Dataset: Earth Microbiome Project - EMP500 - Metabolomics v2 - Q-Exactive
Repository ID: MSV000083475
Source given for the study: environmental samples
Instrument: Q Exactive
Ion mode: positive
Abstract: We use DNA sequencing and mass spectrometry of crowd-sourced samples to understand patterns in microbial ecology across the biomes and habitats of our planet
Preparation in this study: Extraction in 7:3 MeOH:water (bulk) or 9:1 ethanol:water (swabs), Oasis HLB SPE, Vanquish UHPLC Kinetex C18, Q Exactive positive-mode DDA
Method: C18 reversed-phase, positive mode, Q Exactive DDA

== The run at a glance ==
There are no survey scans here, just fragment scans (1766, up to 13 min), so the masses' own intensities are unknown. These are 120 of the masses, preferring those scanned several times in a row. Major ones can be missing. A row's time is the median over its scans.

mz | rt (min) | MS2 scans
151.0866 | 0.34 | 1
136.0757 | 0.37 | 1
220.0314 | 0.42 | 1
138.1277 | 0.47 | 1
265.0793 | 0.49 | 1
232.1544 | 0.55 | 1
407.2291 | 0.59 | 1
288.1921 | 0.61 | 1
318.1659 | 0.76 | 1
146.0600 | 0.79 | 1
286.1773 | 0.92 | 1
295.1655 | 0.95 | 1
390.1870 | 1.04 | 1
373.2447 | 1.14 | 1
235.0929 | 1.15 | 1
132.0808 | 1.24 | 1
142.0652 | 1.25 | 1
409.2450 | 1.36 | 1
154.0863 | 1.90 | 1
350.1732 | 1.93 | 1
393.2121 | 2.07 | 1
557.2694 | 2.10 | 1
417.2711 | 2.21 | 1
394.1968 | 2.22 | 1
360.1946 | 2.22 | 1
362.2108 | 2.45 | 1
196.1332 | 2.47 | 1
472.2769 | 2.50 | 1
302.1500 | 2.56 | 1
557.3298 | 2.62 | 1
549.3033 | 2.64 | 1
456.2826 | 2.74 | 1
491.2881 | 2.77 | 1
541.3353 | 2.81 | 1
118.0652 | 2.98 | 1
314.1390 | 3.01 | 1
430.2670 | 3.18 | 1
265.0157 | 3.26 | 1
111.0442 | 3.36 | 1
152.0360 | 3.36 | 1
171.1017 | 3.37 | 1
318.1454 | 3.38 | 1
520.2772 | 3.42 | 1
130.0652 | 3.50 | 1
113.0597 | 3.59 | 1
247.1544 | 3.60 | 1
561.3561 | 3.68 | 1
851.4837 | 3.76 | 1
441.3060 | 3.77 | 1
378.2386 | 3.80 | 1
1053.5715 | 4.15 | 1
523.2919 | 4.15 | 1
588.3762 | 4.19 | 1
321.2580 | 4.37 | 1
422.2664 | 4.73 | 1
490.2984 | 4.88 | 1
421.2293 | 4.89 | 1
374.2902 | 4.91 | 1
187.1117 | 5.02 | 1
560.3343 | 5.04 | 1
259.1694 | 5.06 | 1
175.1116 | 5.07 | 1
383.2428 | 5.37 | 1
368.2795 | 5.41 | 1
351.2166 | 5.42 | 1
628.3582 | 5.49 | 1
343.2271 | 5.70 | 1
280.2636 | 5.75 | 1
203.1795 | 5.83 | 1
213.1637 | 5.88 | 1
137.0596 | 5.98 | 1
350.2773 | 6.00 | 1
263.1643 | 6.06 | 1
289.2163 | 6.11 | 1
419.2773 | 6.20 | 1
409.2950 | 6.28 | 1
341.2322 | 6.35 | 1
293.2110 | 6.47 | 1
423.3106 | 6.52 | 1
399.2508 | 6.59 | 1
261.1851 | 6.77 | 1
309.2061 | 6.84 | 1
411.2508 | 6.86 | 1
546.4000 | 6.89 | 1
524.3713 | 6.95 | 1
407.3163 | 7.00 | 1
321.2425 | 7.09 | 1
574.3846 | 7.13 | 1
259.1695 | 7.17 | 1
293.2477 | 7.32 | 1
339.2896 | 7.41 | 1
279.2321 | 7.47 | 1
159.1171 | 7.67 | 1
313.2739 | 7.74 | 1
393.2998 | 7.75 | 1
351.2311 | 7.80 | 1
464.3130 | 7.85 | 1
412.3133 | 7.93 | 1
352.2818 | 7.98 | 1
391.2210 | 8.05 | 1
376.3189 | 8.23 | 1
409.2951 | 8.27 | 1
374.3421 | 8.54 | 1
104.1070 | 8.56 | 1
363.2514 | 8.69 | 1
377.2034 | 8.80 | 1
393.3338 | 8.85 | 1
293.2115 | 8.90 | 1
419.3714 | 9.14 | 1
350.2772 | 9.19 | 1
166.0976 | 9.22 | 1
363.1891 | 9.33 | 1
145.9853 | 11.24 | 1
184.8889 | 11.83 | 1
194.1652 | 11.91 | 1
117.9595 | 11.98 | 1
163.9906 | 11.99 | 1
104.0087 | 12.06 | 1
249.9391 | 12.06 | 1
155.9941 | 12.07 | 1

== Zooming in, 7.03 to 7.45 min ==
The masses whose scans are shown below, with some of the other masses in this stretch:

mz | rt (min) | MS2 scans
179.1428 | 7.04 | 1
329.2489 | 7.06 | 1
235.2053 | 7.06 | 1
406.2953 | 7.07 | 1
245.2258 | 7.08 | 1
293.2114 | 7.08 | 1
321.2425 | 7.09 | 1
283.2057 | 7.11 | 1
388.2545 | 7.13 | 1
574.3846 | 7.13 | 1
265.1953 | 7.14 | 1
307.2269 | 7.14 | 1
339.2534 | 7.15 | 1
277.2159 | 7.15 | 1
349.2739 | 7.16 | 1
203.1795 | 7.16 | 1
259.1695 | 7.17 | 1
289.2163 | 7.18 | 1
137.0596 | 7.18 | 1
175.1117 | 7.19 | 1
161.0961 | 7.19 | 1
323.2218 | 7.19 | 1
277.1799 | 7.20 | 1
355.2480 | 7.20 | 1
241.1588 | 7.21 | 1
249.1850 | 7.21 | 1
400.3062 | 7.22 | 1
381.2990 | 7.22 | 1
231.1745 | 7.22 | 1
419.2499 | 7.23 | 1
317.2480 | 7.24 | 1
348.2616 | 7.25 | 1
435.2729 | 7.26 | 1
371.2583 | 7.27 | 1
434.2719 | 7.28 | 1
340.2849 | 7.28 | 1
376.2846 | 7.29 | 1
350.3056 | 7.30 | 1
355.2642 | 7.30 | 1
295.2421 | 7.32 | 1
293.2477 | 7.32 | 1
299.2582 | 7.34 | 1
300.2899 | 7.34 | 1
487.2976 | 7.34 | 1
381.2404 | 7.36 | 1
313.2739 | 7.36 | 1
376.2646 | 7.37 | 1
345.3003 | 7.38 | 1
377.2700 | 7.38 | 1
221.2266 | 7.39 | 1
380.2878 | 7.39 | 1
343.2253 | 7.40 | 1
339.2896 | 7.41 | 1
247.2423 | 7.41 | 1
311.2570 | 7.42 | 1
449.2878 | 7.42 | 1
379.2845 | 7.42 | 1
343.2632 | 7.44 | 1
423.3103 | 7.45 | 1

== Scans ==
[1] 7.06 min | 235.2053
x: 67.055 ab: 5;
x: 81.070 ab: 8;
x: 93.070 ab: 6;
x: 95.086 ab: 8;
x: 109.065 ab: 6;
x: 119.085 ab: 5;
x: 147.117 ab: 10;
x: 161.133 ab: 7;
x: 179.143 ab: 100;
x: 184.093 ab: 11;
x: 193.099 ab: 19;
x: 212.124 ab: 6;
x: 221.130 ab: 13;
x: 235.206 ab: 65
The ion is C16H27O+. Estimated probability 0.94.
Annotated peaks: 67.055: C5H7+; 81.070: C6H9+; 93.070: C7H9+; 95.086: C7H11+; 109.065: C7H9O+; 119.085: C9H11+; 147.117: C11H15+; 161.133: C12H17+; 179.143: C12H19O+; 235.206: C16H27O+ precursor

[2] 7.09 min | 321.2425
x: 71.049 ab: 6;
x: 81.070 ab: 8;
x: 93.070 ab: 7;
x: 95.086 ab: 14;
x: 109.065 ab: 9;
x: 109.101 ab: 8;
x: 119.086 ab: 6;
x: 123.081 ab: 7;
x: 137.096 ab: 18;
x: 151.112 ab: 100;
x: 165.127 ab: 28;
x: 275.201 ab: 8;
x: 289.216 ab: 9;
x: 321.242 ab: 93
The ion is C20H33O3+. Estimated probability 0.99.
Annotated peaks: 71.049: C4H7O+; 81.070: C6H9+; 93.070: C7H9+; 95.086: C7H11+; 109.065: C7H9O+; 109.101: C8H13+; 119.086: C9H11+; 123.081: C8H11O+; 137.096: C9H13O+; 151.112: C10H15O+; 165.127: C11H17O+; 275.201: C18H27O2+; 289.216: C19H29O2+; 321.242: C20H33O3+ precursor

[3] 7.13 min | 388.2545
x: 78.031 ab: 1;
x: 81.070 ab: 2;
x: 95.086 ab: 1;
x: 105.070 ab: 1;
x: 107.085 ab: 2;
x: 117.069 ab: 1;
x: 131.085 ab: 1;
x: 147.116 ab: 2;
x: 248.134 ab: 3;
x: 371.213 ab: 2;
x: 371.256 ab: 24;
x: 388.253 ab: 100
Fragments with one fitting formula: 131.085 C10H11+, 117.069 C9H9+, 107.085 C8H11+, 105.070 C8H9+, 95.086 C7H11+, 81.070 C6H9+. No formula scored well. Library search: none.

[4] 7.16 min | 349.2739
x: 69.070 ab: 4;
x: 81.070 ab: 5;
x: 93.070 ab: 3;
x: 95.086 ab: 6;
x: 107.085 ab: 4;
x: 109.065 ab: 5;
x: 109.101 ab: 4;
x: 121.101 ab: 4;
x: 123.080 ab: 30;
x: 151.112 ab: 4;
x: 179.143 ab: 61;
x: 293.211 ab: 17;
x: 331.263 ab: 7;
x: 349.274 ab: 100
The ion is C22H37O3+. Estimated probability 1.00.
Annotated peaks: 69.070: C5H9+; 81.070: C6H9+; 93.070: C7H9+; 95.086: C7H11+; 107.085: C8H11+; 109.065: C7H9O+; 109.101: C8H13+; 121.101: C9H13+; 123.080: C8H11O+; 151.112: C10H15O+; 179.143: C12H19O+; 293.211: C18H29O3+; 331.263: C22H35O2+; 349.274: C22H37O3+ precursor

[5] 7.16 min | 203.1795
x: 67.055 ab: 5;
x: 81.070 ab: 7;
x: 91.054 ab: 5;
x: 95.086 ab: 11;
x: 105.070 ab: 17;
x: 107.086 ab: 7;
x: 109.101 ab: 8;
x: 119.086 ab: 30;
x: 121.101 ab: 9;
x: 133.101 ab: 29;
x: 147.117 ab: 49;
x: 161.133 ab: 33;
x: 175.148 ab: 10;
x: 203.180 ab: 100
The ion is C15H23+. Estimated probability 1.00.
Annotated peaks: 67.055: C5H7+; 81.070: C6H9+; 91.054: C7H7+; 95.086: C7H11+; 105.070: C8H9+; 107.086: C8H11+; 109.101: C8H13+; 119.086: C9H11+; 121.101: C9H13+; 133.101: C10H13+; 147.117: C11H15+; 161.133: C12H17+; 175.148: C13H19+; 203.180: C15H23+ precursor

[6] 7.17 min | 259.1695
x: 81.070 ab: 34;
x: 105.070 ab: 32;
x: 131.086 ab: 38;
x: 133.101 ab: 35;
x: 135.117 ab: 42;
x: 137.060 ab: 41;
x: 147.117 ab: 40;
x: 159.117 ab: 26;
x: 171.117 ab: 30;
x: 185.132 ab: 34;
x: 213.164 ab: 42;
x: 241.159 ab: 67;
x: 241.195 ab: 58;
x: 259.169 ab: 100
The ion is C17H23O2+. Estimated probability 1.00.
Annotated peaks: 81.070: C6H9+; 105.070: C8H9+; 131.086: C10H11+; 133.101: C10H13+; 135.117: C10H15+; 137.060: C8H9O2+; 147.117: C11H15+; 159.117: C12H15+; 171.117: C13H15+; 185.132: C14H17+; 213.164: C16H21+; 241.159: C17H21O+; 259.169: C17H23O2+ precursor

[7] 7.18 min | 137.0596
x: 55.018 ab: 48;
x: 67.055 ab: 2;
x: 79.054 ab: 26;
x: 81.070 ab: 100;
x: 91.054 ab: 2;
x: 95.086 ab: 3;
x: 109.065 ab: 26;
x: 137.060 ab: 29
The ion is C8H9O2+. Estimated probability 1.00.
Annotated peaks: 55.018: C3H3O+; 79.054: C6H7+; 81.070: C6H9+; 109.065: C7H9O+; 137.060: C8H9O2+ precursor

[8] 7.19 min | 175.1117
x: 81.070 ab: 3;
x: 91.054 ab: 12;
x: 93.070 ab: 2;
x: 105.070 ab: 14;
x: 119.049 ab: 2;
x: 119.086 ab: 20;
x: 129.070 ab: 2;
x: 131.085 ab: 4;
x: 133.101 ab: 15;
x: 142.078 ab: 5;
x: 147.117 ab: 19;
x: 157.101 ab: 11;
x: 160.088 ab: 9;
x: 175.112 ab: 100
The ion is C12H15O+. Estimated probability 1.00.
Annotated peaks: 81.070: C6H9+; 91.054: C7H7+; 93.070: C7H9+; 105.070: C8H9+; 119.049: C8H7O+; 119.086: C9H11+; 129.070: C10H9+; 131.085: C10H11+; 133.101: C10H13+; 142.078: C11H10+•; 147.117: C11H15+; 157.101: C12H13+; 160.088: C11H12O+•; 175.112: C12H15O+ precursor

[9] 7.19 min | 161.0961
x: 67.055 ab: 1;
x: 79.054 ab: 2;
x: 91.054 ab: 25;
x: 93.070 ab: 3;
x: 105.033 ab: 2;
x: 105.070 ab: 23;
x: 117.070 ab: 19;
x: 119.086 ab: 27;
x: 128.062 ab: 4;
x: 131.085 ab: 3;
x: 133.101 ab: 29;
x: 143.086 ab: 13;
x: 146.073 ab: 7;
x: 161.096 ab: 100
The ion is C11H13O+. Estimated probability 1.00.
Annotated peaks: 67.055: C5H7+; 79.054: C6H7+; 91.054: C7H7+; 93.070: C7H9+; 105.033: C7H5O+; 105.070: C8H9+; 117.070: C9H9+; 119.086: C9H11+; 128.062: C10H8+•; 131.085: C10H11+; 133.101: C10H13+; 143.086: C11H11+; 146.073: C10H10O+•; 161.096: C11H13O+ precursor

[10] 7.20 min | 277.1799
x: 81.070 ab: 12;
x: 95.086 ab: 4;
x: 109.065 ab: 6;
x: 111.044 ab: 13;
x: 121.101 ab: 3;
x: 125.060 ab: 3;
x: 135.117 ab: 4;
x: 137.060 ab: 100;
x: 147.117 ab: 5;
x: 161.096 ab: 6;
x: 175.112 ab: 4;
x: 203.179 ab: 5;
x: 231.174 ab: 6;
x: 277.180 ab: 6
The ion is C17H25O3+. Estimated probability 1.00.
Annotated peaks: 81.070: C6H9+; 95.086: C7H11+; 109.065: C7H9O+; 111.044: C6H7O2+; 135.117: C10H15+; 137.060: C8H9O2+; 147.117: C11H15+; 161.096: C11H13O+; 175.112: C12H15O+; 203.179: C15H23+; 231.174: C16H23O+; 277.180: C17H25O3+ precursor

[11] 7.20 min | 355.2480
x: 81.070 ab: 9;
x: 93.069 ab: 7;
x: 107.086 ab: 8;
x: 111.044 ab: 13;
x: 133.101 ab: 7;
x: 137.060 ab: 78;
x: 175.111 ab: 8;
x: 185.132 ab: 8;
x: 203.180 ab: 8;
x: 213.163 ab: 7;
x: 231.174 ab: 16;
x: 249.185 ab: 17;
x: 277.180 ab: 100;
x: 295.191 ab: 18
Ion C20H35O5+, likely [M+H]+ of C20H34O5; structure open. Estimated probability 0.85.
Annotated peaks: 81.070: C6H9+; 93.069: C7H9+; 107.086: C8H11+; 111.044: C6H7O2+; 133.101: C10H13+; 137.060: C8H9O2+; 175.111: C12H15O+; 185.132: C14H17+; 203.180: C15H23+; 249.185: C16H25O2+; 277.180: C17H25O3+; 295.191: C17H27O4+

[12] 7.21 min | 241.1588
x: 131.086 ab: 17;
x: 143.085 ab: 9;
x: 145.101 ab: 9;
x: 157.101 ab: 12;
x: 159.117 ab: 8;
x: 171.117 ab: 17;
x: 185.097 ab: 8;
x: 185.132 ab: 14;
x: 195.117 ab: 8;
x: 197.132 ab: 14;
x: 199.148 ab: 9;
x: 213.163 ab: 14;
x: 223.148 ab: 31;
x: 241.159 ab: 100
The ion is C17H21O+. Estimated probability 1.00.
Annotated peaks: 131.086: C10H11+; 143.085: C11H11+; 145.101: C11H13+; 157.101: C12H13+; 159.117: C12H15+; 171.117: C13H15+; 185.097: C13H13O+; 185.132: C14H17+; 195.117: C15H15+; 197.132: C15H17+; 199.148: C15H19+; 213.163: C16H21+; 223.148: C17H19+; 241.159: C17H21O+ precursor

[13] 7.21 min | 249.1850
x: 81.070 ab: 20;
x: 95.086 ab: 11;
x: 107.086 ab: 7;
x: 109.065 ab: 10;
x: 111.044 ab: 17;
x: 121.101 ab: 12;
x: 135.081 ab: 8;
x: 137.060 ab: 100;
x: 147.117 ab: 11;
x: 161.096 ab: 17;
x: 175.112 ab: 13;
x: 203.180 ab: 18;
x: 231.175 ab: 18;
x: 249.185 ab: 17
The ion is C16H25O2+. Estimated probability 0.99.
Annotated peaks: 81.070: C6H9+; 95.086: C7H11+; 107.086: C8H11+; 109.065: C7H9O+; 111.044: C6H7O2+; 121.101: C9H13+; 135.081: C9H11O+; 137.060: C8H9O2+; 147.117: C11H15+; 161.096: C11H13O+; 175.112: C12H15O+; 203.180: C15H23+; 231.175: C16H23O+; 249.185: C16H25O2+ precursor

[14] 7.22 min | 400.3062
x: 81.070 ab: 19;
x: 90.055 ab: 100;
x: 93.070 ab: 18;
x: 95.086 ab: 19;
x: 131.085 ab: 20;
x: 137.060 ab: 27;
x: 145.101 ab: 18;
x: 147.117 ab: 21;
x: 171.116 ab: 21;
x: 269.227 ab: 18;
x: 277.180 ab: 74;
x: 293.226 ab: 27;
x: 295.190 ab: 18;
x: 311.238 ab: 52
Tentative composition C22H42NO5+. This scan alone may not settle the call. Estimated probability 0.70.
Annotated peaks: 81.070: C6H9+; 90.055: C3H8NO2+; 93.070: C7H9+; 95.086: C7H11+; 131.085: C10H11+; 137.060: C8H9O2+; 145.101: C11H13+; 147.117: C11H15+; 171.116: C13H15+; 269.227: C20H29+; 311.238: C22H31O+

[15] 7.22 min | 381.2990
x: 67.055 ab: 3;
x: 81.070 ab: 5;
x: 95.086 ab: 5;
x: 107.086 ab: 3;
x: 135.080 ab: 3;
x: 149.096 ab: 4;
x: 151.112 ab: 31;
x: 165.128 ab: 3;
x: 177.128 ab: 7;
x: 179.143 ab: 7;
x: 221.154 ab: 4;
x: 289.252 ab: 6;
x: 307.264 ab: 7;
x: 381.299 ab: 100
Tentative composition C23H41O4+. Estimated probability 0.70.
Annotated peaks: 67.055: C5H7+; 81.070: C6H9+; 95.086: C7H11+; 107.086: C8H11+; 135.080: C9H11O+; 149.096: C10H13O+; 151.112: C10H15O+; 165.128: C11H17O+; 177.128: C12H17O+; 179.143: C12H19O+; 221.154: C14H21O2+; 289.252: C20H33O+; 307.264: C20H35O2+; 381.299: C23H41O4+ precursor

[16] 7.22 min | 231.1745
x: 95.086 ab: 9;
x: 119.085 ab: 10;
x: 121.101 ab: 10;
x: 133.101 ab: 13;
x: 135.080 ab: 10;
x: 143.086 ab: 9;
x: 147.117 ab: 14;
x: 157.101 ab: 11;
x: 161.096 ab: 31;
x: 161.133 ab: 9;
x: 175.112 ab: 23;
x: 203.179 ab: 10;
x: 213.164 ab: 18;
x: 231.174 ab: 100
The ion is C16H23O+. Estimated probability 1.00.
Annotated peaks: 95.086: C7H11+; 119.085: C9H11+; 121.101: C9H13+; 133.101: C10H13+; 135.080: C9H11O+; 143.086: C11H11+; 147.117: C11H15+; 157.101: C12H13+; 161.096: C11H13O+; 161.133: C12H17+; 175.112: C12H15O+; 203.179: C15H23+; 213.164: C16H21+; 231.174: C16H23O+ precursor

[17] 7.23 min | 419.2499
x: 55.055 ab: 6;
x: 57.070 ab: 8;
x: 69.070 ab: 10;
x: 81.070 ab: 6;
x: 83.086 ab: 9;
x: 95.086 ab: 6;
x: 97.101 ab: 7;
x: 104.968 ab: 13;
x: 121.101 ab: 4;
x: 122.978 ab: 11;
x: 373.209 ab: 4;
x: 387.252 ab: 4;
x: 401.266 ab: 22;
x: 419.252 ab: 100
Fragments with one fitting formula: 121.101 C9H13+, 97.101 C7H13+, 95.086 C7H11+, 83.086 C6H11+, 81.070 C6H9+, 69.070 C5H9+, 57.070 C4H9+, 55.055 C4H7+. No formula scored well. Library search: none.

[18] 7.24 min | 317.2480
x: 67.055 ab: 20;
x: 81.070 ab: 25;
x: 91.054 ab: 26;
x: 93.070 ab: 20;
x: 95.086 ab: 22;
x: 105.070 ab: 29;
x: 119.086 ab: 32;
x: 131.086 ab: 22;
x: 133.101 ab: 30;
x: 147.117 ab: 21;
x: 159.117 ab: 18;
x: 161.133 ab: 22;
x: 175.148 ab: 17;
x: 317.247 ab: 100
The ion is C21H33O2+. Estimated probability 1.00.
Annotated peaks: 67.055: C5H7+; 81.070: C6H9+; 91.054: C7H7+; 93.070: C7H9+; 95.086: C7H11+; 105.070: C8H9+; 119.086: C9H11+; 131.086: C10H11+; 133.101: C10H13+; 147.117: C11H15+; 159.117: C12H15+; 161.133: C12H17+; 175.148: C13H19+; 317.247: C21H33O2+ precursor

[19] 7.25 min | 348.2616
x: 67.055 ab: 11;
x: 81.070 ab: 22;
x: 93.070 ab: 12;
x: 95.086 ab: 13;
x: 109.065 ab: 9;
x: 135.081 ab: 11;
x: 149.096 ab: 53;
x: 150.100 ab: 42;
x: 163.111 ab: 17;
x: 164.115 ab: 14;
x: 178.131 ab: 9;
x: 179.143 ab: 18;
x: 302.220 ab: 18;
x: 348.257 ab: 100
The ion is C22H35O3+. The selected precursor is its M+1 isotope peak. Estimated probability 0.92.

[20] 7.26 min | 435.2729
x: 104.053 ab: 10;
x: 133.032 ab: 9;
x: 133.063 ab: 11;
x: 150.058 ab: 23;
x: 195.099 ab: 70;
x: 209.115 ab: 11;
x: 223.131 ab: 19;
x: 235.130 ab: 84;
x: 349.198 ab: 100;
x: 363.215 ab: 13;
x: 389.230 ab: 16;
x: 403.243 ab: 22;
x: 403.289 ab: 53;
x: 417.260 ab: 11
Precursor loses C2H6O to 389.230. No formula scored well. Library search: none.

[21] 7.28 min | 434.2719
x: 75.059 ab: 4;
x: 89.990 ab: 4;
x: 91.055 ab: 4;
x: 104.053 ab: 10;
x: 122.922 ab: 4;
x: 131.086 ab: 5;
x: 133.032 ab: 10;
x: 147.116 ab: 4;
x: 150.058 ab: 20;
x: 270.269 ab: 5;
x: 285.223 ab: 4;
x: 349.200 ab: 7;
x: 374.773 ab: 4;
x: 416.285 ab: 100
The ion is C25H40NO3S+. This scan alone may not settle the call.

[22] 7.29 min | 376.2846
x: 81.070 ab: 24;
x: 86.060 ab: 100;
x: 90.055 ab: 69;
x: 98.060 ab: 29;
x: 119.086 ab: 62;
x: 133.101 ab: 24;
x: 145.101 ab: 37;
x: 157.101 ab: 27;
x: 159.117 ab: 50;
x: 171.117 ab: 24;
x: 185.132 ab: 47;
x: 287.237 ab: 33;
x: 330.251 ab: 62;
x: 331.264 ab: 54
Tentatively the lipid FA 20:4 amide of alanine (C23H37NO3, [M+H]+). Estimated probability 0.74.
Annotated peaks: 81.070: C6H9+; 86.060: C4H8NO+; 90.055: C3H8NO2+; 98.060: C5H8NO+; 119.086: C9H11+; 133.101: C10H13+; 145.101: C11H13+; 157.101: C12H13+; 159.117: C12H15+; 171.117: C13H15+; 185.132: C14H17+; 287.237: C20H31O+; 331.264: C22H35O2+

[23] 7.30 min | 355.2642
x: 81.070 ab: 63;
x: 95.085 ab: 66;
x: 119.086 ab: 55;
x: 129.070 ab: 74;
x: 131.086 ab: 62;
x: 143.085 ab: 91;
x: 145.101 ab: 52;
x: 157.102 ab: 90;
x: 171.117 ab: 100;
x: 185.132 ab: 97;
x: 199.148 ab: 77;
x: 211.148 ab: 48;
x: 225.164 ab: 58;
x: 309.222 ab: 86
Ion C24H35O2+, likely [M+H-H2O]+ of C24H36O3; structure open. Estimated probability 0.91. Likely class: Fatty Acyls.
Annotated peaks: 81.070: C6H9+; 95.085: C7H11+; 119.086: C9H11+; 129.070: C10H9+; 131.086: C10H11+; 143.085: C11H11+; 145.101: C11H13+; 157.102: C12H13+; 171.117: C13H15+; 185.132: C14H17+; 199.148: C15H19+; 211.148: C16H19+; 225.164: C17H21+; 309.222: C22H29O+

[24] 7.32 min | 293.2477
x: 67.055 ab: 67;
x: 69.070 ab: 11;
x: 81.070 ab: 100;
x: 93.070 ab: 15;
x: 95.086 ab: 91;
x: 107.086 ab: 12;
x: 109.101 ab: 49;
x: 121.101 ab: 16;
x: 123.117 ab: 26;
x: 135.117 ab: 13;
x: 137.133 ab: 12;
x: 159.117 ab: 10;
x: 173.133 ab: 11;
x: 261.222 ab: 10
Tentatively the lipid FA 18:3 methyl ester (C19H32O2, [M+H]+). Estimated probability 0.59.
Annotated peaks: 67.055: C5H7+; 69.070: C5H9+; 81.070: C6H9+; 93.070: C7H9+; 95.086: C7H11+; 107.086: C8H11+; 109.101: C8H13+; 121.101: C9H13+; 123.117: C9H15+; 135.117: C10H15+; 137.133: C10H17+; 159.117: C12H15+

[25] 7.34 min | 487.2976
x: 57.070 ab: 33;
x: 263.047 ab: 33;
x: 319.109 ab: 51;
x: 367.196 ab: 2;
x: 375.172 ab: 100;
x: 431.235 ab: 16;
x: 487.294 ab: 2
[M+H]+ of C29H43O4P; best candidate, uncertain: CC(C)(C)c1cc2c(c(C(C)(C)C)c1)OP(=O)(O)Oc1c(cc(C(C)(C)C)cc1C(C)(C)C)C2. Estimated probability 0.54. Likely class: Organic phosphoric acids and derivatives.
Annotated peaks: 57.070: C4H9+; 263.047: C13H12O4P+; 319.109: C17H20O4P+; 375.172: C21H28O4P+; 431.235: C25H36O4P+; 487.294: C29H44O4P+ precursor
Structure candidates for C29H43O4P [M+H]+, most likely first: 54% CC(C)(C)c1cc2c(c(C(C)(C)C)c1)OP(=O)(O)Oc1c(cc(C(C)(C)C)cc1C(C)(C)C)C2; 4% CC(C)(C)c1ccc2c(C(C)(C)C)c1Cc1c(C(C)(C)C)ccc(c1C(C)(C)C)OP(=O)(O)O2; 4% COP1(=O)Oc2c(cc(C(C)(C)C)cc2C(C)(C)C)-c2cc(C(C)(C)C)cc(C(C)(C)C)c2O1; 4% CC(C)(C)c1cc2c(c(C(C)(C)C)c1)Cc1c(cc(C(C)(C)C)cc1C(C)(C)C)OP(=O)(O)O2; 34% other

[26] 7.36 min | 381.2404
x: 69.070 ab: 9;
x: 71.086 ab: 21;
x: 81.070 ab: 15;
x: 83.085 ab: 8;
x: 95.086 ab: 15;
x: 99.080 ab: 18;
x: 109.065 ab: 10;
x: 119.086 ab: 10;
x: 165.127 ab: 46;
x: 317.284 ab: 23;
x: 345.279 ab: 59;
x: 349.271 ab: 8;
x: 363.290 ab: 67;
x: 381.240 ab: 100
Fragments with one fitting formula: 165.127 C11H17O+, 119.086 C9H11+, 109.065 C7H9O+, 99.080 C6H11O+, 95.086 C7H11+, 83.085 C6H11+, 81.070 C6H9+, 71.086 C5H11+, 69.070 C5H9+. No formula scored well. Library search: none.

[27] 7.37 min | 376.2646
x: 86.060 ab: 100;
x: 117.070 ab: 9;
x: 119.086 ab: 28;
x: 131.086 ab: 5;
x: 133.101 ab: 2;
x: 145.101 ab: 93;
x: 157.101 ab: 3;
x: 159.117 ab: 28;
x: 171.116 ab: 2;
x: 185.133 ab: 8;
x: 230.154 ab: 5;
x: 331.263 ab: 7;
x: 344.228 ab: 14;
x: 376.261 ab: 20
Tentative composition C26H34NO+. Estimated probability 0.58.
Annotated peaks: 86.060: C4H8NO+; 117.070: C9H9+; 119.086: C9H11+; 131.086: C10H11+; 145.101: C11H13+; 159.117: C12H15+; 185.133: C14H17+; 230.154: C15H20NO+; 376.261: C26H34NO+ precursor

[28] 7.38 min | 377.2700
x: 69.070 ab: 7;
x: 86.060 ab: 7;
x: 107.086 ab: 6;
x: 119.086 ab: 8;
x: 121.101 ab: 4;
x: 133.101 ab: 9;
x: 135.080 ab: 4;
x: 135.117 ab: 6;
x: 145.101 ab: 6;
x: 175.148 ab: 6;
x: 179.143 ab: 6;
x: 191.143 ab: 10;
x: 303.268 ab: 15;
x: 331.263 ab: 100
Tentative composition C23H37O4+. Estimated probability 0.53.
Annotated peaks: 69.070: C5H9+; 107.086: C8H11+; 119.086: C9H11+; 133.101: C10H13+; 135.080: C9H11O+; 135.117: C10H15+; 145.101: C11H13+; 175.148: C13H19+; 179.143: C12H19O+; 191.143: C13H19O+; 303.268: C21H35O+; 331.263: C22H35O2+

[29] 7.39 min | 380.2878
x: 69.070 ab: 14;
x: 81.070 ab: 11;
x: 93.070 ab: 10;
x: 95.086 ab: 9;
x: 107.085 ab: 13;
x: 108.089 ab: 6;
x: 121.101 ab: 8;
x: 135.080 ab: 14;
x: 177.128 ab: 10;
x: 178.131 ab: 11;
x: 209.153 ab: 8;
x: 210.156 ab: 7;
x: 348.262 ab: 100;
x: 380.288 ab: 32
Tentative composition C23H39O4+. The selected precursor is its M+1 isotope peak.

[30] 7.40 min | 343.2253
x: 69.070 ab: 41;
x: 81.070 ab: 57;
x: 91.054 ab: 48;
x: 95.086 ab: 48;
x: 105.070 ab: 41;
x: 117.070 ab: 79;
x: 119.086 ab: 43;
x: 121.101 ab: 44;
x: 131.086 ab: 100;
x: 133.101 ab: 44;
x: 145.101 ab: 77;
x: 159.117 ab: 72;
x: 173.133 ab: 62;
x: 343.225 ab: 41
The ion is C22H31O3+. Estimated probability 1.00.
Annotated peaks: 69.070: C5H9+; 81.070: C6H9+; 91.054: C7H7+; 95.086: C7H11+; 105.070: C8H9+; 117.070: C9H9+; 119.086: C9H11+; 121.101: C9H13+; 131.086: C10H11+; 133.101: C10H13+; 145.101: C11H13+; 159.117: C12H15+; 173.133: C13H17+; 343.225: C22H31O3+ precursor

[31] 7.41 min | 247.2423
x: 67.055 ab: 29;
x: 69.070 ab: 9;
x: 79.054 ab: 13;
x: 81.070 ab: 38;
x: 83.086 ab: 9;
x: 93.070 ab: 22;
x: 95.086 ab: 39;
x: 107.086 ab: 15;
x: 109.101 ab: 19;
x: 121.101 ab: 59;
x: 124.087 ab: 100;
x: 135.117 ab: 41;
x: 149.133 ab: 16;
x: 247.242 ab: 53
The ion is C18H31+. Estimated probability 1.00.
Annotated peaks: 67.055: C5H7+; 69.070: C5H9+; 79.054: C6H7+; 81.070: C6H9+; 83.086: C6H11+; 93.070: C7H9+; 95.086: C7H11+; 107.086: C8H11+; 109.101: C8H13+; 121.101: C9H13+; 135.117: C10H15+; 149.133: C11H17+; 247.242: C18H31+ precursor
Structure candidates, most likely first: 16% octadeca-7,9,12-trien-6-ol, CCCCCC=CCC=CC=CC(O)CCCCC as [M+H-H2O]+; 8% octadeca-9,12,15-trien-8-ol, CCC=CCC=CCC=CC(O)CCCCCCC as [M+H-H2O]+; 6% octadeca-3,6,9,12-tetraene, CCC=CCC=CCC=CCC=CCCCCC as [M+H]+; 70% other

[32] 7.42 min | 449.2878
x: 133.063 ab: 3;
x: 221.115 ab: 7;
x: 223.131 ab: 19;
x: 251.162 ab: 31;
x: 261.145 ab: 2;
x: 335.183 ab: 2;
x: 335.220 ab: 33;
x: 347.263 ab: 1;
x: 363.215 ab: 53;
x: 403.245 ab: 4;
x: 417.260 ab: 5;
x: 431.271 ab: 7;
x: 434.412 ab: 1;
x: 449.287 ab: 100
Tentative composition C24H42NaO6+. Estimated probability 0.74.
Annotated peaks: 133.063: C7H10NaO+; 221.115: C11H18NaO3+; 223.131: C11H20NaO3+; 251.162: C13H24NaO3+; 335.183: C17H28NaO5+; 335.220: C18H32NaO4+; 363.215: C19H32NaO5+; 403.245: C22H36NaO5+; 449.287: C24H42NaO6+ precursor

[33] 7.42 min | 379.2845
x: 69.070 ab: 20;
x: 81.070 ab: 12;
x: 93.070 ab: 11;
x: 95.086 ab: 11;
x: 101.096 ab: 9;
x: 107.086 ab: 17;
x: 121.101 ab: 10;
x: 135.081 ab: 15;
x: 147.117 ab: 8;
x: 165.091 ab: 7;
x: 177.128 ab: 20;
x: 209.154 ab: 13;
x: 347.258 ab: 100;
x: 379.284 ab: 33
The ion is C23H39O4+. Estimated probability 0.99.
Annotated peaks: 69.070: C5H9+; 81.070: C6H9+; 93.070: C7H9+; 95.086: C7H11+; 101.096: C6H13O+; 107.086: C8H11+; 121.101: C9H13+; 135.081: C9H11O+; 147.117: C11H15+; 165.091: C10H13O2+; 177.128: C12H17O+; 209.154: C13H21O2+; 347.258: C22H35O3+; 379.284: C23H39O4+ precursor

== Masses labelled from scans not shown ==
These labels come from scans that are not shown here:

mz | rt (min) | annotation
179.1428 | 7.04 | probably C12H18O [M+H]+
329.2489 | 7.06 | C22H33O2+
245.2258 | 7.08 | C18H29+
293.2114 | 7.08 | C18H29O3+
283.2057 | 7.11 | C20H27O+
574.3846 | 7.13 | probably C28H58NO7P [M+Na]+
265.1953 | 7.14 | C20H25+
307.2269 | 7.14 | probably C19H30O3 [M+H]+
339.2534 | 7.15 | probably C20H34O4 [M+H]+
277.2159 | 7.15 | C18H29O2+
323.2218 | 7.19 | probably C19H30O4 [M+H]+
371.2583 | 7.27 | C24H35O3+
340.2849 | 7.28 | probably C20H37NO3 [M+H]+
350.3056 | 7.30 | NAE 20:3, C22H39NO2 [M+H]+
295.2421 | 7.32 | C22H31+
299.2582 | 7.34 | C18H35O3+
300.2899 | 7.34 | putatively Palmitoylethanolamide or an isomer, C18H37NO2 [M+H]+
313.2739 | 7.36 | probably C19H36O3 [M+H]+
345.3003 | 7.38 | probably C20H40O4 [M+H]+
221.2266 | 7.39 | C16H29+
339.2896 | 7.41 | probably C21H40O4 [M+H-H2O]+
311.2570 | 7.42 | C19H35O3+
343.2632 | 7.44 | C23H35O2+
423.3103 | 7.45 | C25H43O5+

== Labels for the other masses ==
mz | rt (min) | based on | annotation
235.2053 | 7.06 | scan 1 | C16H27O+
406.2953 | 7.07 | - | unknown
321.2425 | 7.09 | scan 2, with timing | probably [M+H-H2O]+ of the molecule that gives 339.2534 (C20H34O4)
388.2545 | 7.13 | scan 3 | unknown
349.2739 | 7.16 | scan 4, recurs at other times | C22H37O3+ (perhaps background, or a peak's tail)
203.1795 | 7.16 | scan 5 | C15H23+
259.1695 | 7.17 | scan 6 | C17H23O2+
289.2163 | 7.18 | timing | probably [M+H-H2O]+ of the molecule that gives 307.2269 (C19H30O3)
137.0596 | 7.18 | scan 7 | C8H9O2+
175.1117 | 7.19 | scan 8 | C12H15O+
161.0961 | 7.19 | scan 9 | C11H13O+
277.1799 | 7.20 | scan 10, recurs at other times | C17H25O3+ (perhaps background, or a peak's tail)
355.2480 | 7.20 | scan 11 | probably C20H34O5 [M+H]+
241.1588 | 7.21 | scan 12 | C17H21O+
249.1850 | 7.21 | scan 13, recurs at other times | C16H25O2+ (perhaps background, or a peak's tail)
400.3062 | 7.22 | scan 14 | tentatively C22H42NO5+
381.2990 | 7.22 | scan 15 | tentatively C23H41O4+
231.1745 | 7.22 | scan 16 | C16H23O+
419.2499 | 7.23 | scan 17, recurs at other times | unknown (perhaps background, or a peak's tail)
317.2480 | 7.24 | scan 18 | C21H33O2+
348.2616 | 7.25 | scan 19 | perhaps an isotope peak of C22H35O3+
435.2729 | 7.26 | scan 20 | unknown
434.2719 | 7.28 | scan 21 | probably C25H40NO3S+
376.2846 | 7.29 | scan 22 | tentatively FA 20:4 amide of alanine, C23H37NO3 [M+H]+
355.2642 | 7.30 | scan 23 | probably C24H36O3 [M+H-H2O]+
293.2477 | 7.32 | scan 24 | tentatively FA 18:3 methyl ester, C19H32O2 [M+H]+
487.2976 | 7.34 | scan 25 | tentatively CC(C)(C)c1cc2c(c(C(C)(C)C)c1)OP(=O)(O)Oc1c(cc(C(C)(C)C)cc1C(C)(C)C)C2, C29H43O4P [M+H]+, usually a lab contaminant
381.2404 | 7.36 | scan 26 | unknown
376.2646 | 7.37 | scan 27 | tentatively C26H34NO+
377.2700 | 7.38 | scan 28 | tentatively C23H37O4+
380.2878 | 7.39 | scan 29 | perhaps an isotope peak of C23H39O4+
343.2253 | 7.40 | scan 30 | C22H31O3+
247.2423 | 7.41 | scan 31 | C18H31+
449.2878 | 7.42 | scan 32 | tentatively C24H42NaO6+
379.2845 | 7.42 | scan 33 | C23H39O4+

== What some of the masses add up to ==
- At 7.14 min, 2 masses probably come from one molecule, C19H30O3: 307.2269 [M+H]+ and 289.2163 [M+H-H2O]+.
- At 7.15 min, 2 masses probably come from one molecule, C20H34O4: 339.2534 [M+H]+ and 321.2425 [M+H-H2O]+.